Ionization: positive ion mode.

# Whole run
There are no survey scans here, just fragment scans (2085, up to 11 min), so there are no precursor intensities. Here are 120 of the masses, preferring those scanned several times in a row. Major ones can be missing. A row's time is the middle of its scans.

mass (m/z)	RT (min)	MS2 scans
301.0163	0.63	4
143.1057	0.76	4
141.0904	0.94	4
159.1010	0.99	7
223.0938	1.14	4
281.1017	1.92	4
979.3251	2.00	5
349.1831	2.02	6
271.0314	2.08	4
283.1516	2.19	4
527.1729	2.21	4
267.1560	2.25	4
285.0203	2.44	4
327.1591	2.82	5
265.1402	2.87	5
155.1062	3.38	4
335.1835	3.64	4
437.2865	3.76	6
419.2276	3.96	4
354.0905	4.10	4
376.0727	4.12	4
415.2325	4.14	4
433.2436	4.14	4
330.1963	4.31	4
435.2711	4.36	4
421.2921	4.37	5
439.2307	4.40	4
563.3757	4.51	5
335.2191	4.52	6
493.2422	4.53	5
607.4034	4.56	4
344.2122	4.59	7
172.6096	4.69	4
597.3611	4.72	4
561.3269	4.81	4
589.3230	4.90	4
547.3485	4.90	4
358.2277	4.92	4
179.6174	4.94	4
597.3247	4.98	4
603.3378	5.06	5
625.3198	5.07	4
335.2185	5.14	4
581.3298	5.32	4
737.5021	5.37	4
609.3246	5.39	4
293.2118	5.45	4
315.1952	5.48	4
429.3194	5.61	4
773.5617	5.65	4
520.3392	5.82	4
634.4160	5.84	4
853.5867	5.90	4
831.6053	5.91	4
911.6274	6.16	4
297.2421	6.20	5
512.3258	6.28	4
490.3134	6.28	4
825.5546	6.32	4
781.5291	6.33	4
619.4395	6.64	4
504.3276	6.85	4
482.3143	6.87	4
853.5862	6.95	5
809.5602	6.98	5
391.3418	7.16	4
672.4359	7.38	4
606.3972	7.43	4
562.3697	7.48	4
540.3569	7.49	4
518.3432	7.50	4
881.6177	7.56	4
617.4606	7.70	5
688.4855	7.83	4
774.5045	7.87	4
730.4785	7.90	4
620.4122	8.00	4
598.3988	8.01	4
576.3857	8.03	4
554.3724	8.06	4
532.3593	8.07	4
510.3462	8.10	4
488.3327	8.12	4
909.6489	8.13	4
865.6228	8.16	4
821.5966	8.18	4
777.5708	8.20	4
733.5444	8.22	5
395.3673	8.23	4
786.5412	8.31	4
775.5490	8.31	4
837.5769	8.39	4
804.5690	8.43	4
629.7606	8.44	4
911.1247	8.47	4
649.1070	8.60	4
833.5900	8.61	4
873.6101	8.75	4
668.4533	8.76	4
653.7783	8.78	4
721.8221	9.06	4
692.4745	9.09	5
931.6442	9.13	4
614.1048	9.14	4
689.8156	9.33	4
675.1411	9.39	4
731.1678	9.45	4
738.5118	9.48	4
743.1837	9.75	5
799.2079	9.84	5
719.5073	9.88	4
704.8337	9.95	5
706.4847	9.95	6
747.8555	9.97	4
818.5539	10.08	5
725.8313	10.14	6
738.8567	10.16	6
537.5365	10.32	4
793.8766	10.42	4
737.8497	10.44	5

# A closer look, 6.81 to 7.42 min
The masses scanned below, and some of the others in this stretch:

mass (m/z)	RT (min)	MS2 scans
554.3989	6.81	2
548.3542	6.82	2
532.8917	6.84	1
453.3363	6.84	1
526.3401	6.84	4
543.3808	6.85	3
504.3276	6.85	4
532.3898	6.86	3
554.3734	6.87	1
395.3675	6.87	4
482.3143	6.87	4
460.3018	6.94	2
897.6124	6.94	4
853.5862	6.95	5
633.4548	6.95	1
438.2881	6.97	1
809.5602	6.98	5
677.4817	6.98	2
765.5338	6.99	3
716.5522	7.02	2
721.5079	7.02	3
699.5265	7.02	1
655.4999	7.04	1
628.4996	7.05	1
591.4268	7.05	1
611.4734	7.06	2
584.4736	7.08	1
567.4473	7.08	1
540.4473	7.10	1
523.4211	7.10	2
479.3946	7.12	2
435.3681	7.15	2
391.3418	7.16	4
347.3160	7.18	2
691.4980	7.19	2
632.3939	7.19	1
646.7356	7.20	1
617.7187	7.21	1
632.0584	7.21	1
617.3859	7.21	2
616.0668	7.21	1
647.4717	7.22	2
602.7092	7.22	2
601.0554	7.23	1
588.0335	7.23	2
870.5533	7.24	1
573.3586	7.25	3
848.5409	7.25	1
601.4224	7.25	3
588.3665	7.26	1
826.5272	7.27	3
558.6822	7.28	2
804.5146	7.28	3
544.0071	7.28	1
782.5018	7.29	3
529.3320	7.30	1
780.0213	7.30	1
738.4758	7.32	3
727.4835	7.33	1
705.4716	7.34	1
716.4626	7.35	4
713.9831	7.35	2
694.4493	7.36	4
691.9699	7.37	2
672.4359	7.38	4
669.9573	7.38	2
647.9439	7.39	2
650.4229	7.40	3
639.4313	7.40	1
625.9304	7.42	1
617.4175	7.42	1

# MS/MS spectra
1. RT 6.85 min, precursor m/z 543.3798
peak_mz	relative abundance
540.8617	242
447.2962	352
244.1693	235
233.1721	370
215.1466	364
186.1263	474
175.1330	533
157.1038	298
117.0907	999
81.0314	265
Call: Small ions: 117.0907 C6H13O2+.

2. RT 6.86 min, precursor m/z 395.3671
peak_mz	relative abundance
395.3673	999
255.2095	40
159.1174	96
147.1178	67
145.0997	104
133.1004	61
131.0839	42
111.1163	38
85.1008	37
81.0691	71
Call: Best ion formula, uncertain: C29H47+. Class: Steroids and steroid derivatives.
Structure candidates, most likely first:
19% Ikshusterol, CCC(CCC(C)C1CCC2C3C(O)C=C4CC(O)CCC4(C)C3CCC12C)C(C)C as [M+H-2H2O]+
4% Stigmast-4-ene-3,6-diol, CCC(CCC(C)C1CCC2C3CC(O)C4=CC(O)CCC4(C)C3CCC12C)C(C)C as [M+H-2H2O]+
4% CCC(CCC(C)C1CCC2C3C=CC4=CC=CCC4(C)C3CCC12C)C(C)C as [M+H]+
73% none of these

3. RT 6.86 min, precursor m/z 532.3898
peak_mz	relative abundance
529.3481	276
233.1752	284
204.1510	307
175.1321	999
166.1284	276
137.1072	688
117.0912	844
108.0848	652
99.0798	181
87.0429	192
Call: Small ions: 137.1072 C8H13N2+, 117.0912 C6H13O2+.

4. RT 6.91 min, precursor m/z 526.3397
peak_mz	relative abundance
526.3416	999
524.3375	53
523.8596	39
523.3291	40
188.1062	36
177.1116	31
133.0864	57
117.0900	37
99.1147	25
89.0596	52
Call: Small ions: 133.0864 C6H13O3+, 89.0596 C4H9O2+. Often a marker: 133.0864 (polyethylene glycol unit), 89.0596 (polyethylene glycol unit); isomers are possible.

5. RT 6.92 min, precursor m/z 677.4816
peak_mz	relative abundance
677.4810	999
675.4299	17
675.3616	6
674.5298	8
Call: Best ion formula, uncertain: C34H70NaO11+. Another ion of the same compound would help confirm this.

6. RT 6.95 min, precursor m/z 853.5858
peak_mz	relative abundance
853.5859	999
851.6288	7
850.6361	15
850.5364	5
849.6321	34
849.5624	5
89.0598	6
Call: Best ion formula, uncertain: C42H86NaO15+. Another ion of the same compound would help confirm this.

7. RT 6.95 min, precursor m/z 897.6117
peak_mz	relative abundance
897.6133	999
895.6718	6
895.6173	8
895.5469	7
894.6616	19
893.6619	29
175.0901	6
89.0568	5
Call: Best ion formula, uncertain: C44H90NaO16+. Another ion of the same compound would help confirm this.

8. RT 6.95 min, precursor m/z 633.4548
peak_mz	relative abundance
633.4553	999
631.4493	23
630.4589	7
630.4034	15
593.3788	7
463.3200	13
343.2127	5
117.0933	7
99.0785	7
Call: Best ion formula, uncertain: C32H66NaO10+. Another ion of the same compound would help confirm this.

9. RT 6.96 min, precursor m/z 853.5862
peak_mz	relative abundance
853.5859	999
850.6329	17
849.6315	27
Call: Best ion formula, uncertain: C42H86NaO15+. Another ion of the same compound would help confirm this.

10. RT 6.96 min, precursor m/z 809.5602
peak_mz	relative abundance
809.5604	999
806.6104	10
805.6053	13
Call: Best ion formula, uncertain: C40H82NaO14+. Another ion of the same compound would help confirm this.

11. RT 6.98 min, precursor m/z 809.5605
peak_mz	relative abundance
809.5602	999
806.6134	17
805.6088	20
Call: Best ion formula, uncertain: C40H82NaO14+. Another ion of the same compound would help confirm this.

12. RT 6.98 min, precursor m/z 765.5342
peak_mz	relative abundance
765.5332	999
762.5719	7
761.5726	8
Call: Best ion formula, uncertain: C38H78NaO13+. Another ion of the same compound would help confirm this.

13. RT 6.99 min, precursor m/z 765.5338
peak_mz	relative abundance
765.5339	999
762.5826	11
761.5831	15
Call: Best ion formula, uncertain: C38H78NaO13+. Another ion of the same compound would help confirm this.

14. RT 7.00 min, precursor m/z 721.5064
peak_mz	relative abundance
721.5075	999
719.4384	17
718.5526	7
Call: Ion formula C36H74NaO12+; adduct and structure open. Another ion of the same compound would help confirm this.

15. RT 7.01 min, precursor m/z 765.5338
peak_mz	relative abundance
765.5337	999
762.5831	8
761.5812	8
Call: Best ion formula, uncertain: C38H78NaO13+. Another ion of the same compound would help confirm this.

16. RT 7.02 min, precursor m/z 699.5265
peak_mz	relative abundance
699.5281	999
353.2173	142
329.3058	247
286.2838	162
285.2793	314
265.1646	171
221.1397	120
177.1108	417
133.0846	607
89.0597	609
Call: Best ion formula, uncertain: C36H75O12+. This scan alone may not settle the call.

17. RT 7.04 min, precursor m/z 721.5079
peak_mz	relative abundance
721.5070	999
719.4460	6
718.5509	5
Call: Best ion formula, uncertain: C36H74NaO12+. Another ion of the same compound would help confirm this.

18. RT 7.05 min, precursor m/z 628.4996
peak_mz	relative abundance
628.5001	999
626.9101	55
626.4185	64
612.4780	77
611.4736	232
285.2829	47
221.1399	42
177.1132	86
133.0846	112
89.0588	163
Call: C32H70NO10+; most likely C32H66O10 as [M+NH4]+. No structure assigned. This scan alone may not settle the call.

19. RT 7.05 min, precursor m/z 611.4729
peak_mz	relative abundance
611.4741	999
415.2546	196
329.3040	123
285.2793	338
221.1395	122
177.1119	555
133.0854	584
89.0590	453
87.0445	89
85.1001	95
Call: Comes out with scan 18, and together they fit one molecule, C32H66O10, as [M+NH4]+ there and [M+H]+ here. [M+H]+ of C32H66O10; probably CCCCCCCCCCCCCCOCCOCCOCCOCCOCCOCCOCCOCCOCCO or a near isomer.

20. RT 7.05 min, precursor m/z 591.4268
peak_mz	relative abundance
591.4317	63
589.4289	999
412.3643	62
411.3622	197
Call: Best ion formula, uncertain: C35H59O7+. Some main peaks are unassigned, so the spectrum may be mixed.

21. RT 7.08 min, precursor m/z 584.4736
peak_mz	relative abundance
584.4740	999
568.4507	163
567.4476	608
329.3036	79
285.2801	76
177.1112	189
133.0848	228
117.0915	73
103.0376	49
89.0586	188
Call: Best ion formula, uncertain: C30H66NO9+. This scan alone may not settle the call.
Structure candidates for C30H62O9 [M+NH4]+, most likely first:
30% CCCCCCCCCCCCCCOCCOCCOCCOCCOCCOCCOCCOCCO
70% none of these

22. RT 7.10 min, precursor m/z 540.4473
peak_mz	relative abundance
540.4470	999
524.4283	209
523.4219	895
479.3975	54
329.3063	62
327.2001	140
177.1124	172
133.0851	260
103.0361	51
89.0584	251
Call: Best ion formula, uncertain: C28H62NO8+. This scan alone may not settle the call.
Structure candidates for C28H58O8 [M+NH4]+, most likely first:
24% CCCCCCCCCCCCCCOCCOCCOCCOCCOCCOCCOCCO
76% none of these

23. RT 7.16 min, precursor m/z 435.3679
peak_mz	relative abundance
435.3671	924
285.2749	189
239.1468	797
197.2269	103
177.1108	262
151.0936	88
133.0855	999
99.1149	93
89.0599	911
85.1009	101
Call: C24H51O6+; most likely C24H50O6 as [M+H]+. No structure assigned. This scan alone may not settle the call.
Structure candidates for C24H50O6 [M+H]+, most likely first:
34% CCCCCCCCCCCCCCOCCOCCOCCOCCOCCO
17% CCCCCCCCOCCOCCOCCOCCOCCOCCCCCC
4% CCCCCCCCCCOCCOCCOCCOCCOCCOCCCC
4% CCCCCCCOCCOCCOCCOCCOCCOCCCCCCC
41% none of these

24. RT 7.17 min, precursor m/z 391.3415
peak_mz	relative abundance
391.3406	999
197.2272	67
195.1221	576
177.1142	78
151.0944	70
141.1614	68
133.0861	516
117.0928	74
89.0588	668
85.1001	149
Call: C22H47O5+; most likely C22H46O5 as [M+H]+. No structure assigned. This scan alone may not settle the call.
Structure candidates for C22H46O5 [M+H]+, most likely first:
27% 2-[2-[2-(2-tetradecoxyethoxy)ethoxy]ethoxy]ethanol, CCCCCCCCCCCCCCOCCOCCOCCOCCO
5% 2-[2-[2-(2-tetradecan-6-yloxyethoxy)ethoxy]ethoxy]ethanol, CCCCCCCCC(CCCCC)OCCOCCOCCOCCO
5% 1-[2-[2-[2-(2-hexoxyethoxy)ethoxy]ethoxy]ethoxy]octane, CCCCCCCCOCCOCCOCCOCCOCCCCCC
4% 1-[2-[2-[2-(2-heptoxyethoxy)ethoxy]ethoxy]ethoxy]heptane, CCCCCCCOCCOCCOCCOCCOCCCCCCC
3% 2-[2-[2-(2-tetradecan-4-yloxyethoxy)ethoxy]ethoxy]ethanol, CCCCCCCCCCC(CCC)OCCOCCOCCOCCO
56% none of these

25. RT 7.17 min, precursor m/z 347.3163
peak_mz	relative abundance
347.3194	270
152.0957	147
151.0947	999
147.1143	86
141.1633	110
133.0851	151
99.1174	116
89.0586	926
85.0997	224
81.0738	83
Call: Ion formula C20H43O4+; adduct and structure open. This scan alone may not settle the call.

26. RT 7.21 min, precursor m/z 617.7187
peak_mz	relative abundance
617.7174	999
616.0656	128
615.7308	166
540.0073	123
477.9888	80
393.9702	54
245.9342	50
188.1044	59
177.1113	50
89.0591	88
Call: Reads as inorganic or metal-containing ion. This scan alone may not settle the call.

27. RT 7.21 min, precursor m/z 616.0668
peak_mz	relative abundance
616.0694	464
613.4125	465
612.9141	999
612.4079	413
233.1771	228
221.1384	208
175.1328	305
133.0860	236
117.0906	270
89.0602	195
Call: Small ions: 133.0860 C6H13O3+, 89.0602 C4H9O2+. Often a marker: 133.0860 (polyethylene glycol unit), 89.0602 (polyethylene glycol unit); isomers are possible.

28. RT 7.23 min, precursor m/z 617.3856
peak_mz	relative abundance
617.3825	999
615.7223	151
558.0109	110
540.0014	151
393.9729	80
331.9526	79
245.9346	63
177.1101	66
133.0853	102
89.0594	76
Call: Small ions: 89.0594 C4H9O2+. Often a marker: 89.0594 (polyethylene glycol unit); isomers are possible.

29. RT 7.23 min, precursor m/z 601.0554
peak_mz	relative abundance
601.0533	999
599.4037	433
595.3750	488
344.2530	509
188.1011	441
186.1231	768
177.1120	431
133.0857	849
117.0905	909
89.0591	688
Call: Small ions: 133.0857 C6H13O3+, 89.0591 C4H9O2+. Often a marker: 133.0857 (polyethylene glycol unit), 89.0591 (polyethylene glycol unit); isomers are possible.

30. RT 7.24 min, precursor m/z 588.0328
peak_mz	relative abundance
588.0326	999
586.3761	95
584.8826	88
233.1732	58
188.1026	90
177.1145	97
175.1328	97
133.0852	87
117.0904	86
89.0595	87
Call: Small ions: 89.0595 C4H9O2+. Often a marker: 89.0595 (polyethylene glycol unit); isomers are possible.

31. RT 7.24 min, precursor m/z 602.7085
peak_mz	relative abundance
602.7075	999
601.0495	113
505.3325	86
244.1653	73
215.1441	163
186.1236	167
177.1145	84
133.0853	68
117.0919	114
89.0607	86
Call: Not annotated.

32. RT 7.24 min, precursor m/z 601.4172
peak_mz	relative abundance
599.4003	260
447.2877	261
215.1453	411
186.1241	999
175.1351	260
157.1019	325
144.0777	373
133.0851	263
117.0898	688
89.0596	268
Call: Small ions: 89.0596 C4H9O2+. Often a marker: 89.0596 (polyethylene glycol unit); isomers are possible.

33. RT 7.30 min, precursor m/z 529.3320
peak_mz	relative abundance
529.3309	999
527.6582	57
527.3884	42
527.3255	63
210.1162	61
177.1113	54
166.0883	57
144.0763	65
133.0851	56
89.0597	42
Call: Small ions: 144.0763 C5H10N3O2+, 89.0597 C4H9O2+. Often a marker: 89.0597 (polyethylene glycol unit); isomers are possible.

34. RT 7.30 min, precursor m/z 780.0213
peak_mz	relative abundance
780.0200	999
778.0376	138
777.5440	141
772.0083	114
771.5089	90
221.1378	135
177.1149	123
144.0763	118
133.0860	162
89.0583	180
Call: Small ions: 144.0763 C5H10N3O2+, 133.0860 C6H13O3+. Often a marker: 133.0860 (polyethylene glycol unit); isomers are possible.

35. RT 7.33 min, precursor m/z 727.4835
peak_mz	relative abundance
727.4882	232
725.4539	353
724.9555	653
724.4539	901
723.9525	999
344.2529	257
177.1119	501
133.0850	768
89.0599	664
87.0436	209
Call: Small ions: 89.0599 C4H9O2+, 87.0436 C4H7O2+. Often a marker: 89.0599 (polyethylene glycol unit); isomers are possible.

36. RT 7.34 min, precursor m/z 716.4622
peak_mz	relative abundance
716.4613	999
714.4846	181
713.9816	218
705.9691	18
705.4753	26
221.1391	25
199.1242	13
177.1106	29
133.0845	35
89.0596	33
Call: Best ion formula, uncertain: C34H70NO12S+. This scan alone may not settle the call.

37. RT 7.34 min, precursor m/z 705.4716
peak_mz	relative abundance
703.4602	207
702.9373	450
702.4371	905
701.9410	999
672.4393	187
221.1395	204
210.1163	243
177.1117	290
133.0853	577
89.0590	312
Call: Small ions: 89.0590 C4H9O2+. Often a marker: 89.0590 (polyethylene glycol unit); isomers are possible.

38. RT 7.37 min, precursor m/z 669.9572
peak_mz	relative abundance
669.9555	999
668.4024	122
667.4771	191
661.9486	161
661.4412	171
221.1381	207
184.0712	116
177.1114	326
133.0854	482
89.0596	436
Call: Small ions: 89.0596 C4H9O2+. Often a marker: 89.0596 (polyethylene glycol unit); isomers are possible.

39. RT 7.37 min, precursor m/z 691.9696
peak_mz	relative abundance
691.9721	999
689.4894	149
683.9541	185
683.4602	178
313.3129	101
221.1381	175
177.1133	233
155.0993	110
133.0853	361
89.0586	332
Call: Unknown.

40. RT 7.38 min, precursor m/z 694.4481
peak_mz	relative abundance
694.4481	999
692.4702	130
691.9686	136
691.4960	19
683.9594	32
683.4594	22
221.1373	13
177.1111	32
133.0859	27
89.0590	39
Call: Small ions: 133.0859 C6H13O3+, 89.0590 C4H9O2+. Often a marker: 133.0859 (polyethylene glycol unit), 89.0590 (polyethylene glycol unit); isomers are possible.

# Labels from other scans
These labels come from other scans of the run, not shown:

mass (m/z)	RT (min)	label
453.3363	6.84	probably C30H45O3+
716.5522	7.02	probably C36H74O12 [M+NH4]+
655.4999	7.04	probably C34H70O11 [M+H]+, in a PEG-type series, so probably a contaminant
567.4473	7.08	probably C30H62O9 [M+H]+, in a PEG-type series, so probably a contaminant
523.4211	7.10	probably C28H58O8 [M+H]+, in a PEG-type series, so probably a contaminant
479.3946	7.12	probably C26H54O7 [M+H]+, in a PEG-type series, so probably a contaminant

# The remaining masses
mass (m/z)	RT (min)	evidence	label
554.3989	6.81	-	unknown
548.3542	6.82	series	probably an ethoxylated polymer, one of a series 44.026 Da apart in neutral mass
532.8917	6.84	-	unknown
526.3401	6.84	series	probably an ethoxylated polymer, one of a series 44.026 Da apart in neutral mass
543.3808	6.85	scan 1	unknown
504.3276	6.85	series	probably an ethoxylated polymer, one of a series 44.026 Da apart in neutral mass
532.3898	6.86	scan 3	unknown
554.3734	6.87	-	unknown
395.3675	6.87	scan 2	tentatively C29H47+
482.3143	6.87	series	probably an ethoxylated polymer, one of a series 44.026 Da apart in neutral mass
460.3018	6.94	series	probably an ethoxylated polymer, one of a series 44.026 Da apart in neutral mass
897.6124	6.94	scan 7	tentatively C44H90NaO16+
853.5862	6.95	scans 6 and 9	tentatively C42H86NaO15+
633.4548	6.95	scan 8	tentatively C32H66NaO10+
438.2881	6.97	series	probably an ethoxylated polymer, one of a series 44.026 Da apart in neutral mass
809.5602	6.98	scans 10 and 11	tentatively C40H82NaO14+
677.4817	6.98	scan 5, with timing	probably [M+Na]+ of the molecule that gives 655.4999 (C34H70O11), in a PEG-type series, so probably a contaminant
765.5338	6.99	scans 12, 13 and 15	tentatively C38H78NaO13+
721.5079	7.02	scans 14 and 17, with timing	probably [M+Na]+ of the molecule that gives 716.5522 (C36H74O12)
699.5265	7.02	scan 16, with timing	probably [M+H]+ of the molecule that gives 716.5522 (C36H74O12)
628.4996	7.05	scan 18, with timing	probably [M+NH4]+ of the molecule that gives 611.4734 (likely CCCCCCCCCCCCCCOCCOCCOCCOCCOCCOCCOCCOCCOCCO or an isomer), usually a lab contaminant
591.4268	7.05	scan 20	tentatively C35H59O7+ (the spectrum may be mixed)
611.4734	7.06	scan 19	likely CCCCCCCCCCCCCCOCCOCCOCCOCCOCCOCCOCCOCCOCCO or an isomer, C32H66O10 [M+H]+, usually a lab contaminant
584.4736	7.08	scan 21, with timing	probably [M+NH4]+ of the molecule that gives 567.4473 (C30H62O9), in a PEG-type series, so probably a contaminant
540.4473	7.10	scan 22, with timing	probably [M+NH4]+ of the molecule that gives 523.4211 (C28H58O8), in a PEG-type series, so probably a contaminant
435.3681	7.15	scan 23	probably C24H50O6 [M+H]+, in a PEG-type series, so probably a contaminant
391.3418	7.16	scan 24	probably C22H46O5 [M+H]+, in a PEG-type series, so probably a contaminant
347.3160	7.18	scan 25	probably C20H43O4+, in a PEG-type series, so probably a contaminant
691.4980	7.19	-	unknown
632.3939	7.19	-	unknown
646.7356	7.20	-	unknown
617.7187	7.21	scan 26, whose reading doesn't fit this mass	unknown
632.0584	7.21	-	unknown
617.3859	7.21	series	probably an ethoxylated polymer, one of a series 44.026 Da apart in neutral mass
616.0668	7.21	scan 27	unknown
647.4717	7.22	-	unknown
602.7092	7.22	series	probably an ethoxylated polymer, one of a series 44.026 Da apart in neutral mass
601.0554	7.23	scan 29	unknown
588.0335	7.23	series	probably an ethoxylated polymer, one of a series 44.026 Da apart in neutral mass
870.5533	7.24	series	probably an ethoxylated polymer, one of a series 44.026 Da apart in neutral mass
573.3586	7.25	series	probably an ethoxylated polymer, one of a series 44.026 Da apart in neutral mass
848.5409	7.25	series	probably an ethoxylated polymer, one of a series 44.026 Da apart in neutral mass
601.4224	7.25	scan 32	unknown
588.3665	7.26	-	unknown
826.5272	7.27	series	probably an ethoxylated polymer, one of a series 44.026 Da apart in neutral mass
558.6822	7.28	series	probably an ethoxylated polymer, one of a series 44.026 Da apart in neutral mass
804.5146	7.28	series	probably an ethoxylated polymer, one of a series 44.026 Da apart in neutral mass
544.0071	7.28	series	probably an ethoxylated polymer, one of a series 44.026 Da apart in neutral mass
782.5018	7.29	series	probably an ethoxylated polymer, one of a series 44.026 Da apart in neutral mass
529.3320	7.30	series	probably an ethoxylated polymer, one of a series 44.026 Da apart in neutral mass
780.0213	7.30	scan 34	unknown
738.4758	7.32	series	probably an ethoxylated polymer, one of a series 44.026 Da apart in neutral mass
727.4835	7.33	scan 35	unknown
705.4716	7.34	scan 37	unknown
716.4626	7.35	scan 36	tentatively C34H70NO12S+, in a PEG-type series, so probably a contaminant
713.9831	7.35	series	probably an ethoxylated polymer, one of a series 44.026 Da apart in neutral mass
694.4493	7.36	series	probably an ethoxylated polymer, one of a series 44.026 Da apart in neutral mass
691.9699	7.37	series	probably an ethoxylated polymer, one of a series 44.026 Da apart in neutral mass
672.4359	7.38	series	probably an ethoxylated polymer, one of a series 44.026 Da apart in neutral mass
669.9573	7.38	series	probably an ethoxylated polymer, one of a series 44.026 Da apart in neutral mass
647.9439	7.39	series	probably an ethoxylated polymer, one of a series 44.026 Da apart in neutral mass
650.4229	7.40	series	probably an ethoxylated polymer, one of a series 44.026 Da apart in neutral mass
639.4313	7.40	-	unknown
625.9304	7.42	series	probably an ethoxylated polymer, one of a series 44.026 Da apart in neutral mass
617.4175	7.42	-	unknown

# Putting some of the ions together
- At 7.02 min, 3 masses probably come from one molecule, C36H74O12: 716.5522 [M+NH4]+, 699.5265 [M+H]+ and 721.5079 [M+Na]+.
- At 7.04 min, 2 masses probably come from one molecule, C34H70O11, in a PEG-type series, so probably a contaminant: 655.4999 [M+H]+ and 677.4817 [M+Na]+.
- At 7.06 min, 2 masses probably come from one molecule, likely CCCCCCCCCCCCCCOCCOCCOCCOCCOCCOCCOCCOCCOCCO or an isomer (C32H66O10), usually a lab contaminant: 611.4734 [M+H]+ and 628.4996 [M+NH4]+.
- At 7.08 min, 2 masses probably come from one molecule, C30H62O9, in a PEG-type series, so probably a contaminant: 567.4473 [M+H]+ and 584.4736 [M+NH4]+.
- At 7.10 min, 2 masses probably come from one molecule, C28H58O8, in a PEG-type series, so probably a contaminant: 523.4211 [M+H]+ and 540.4473 [M+NH4]+.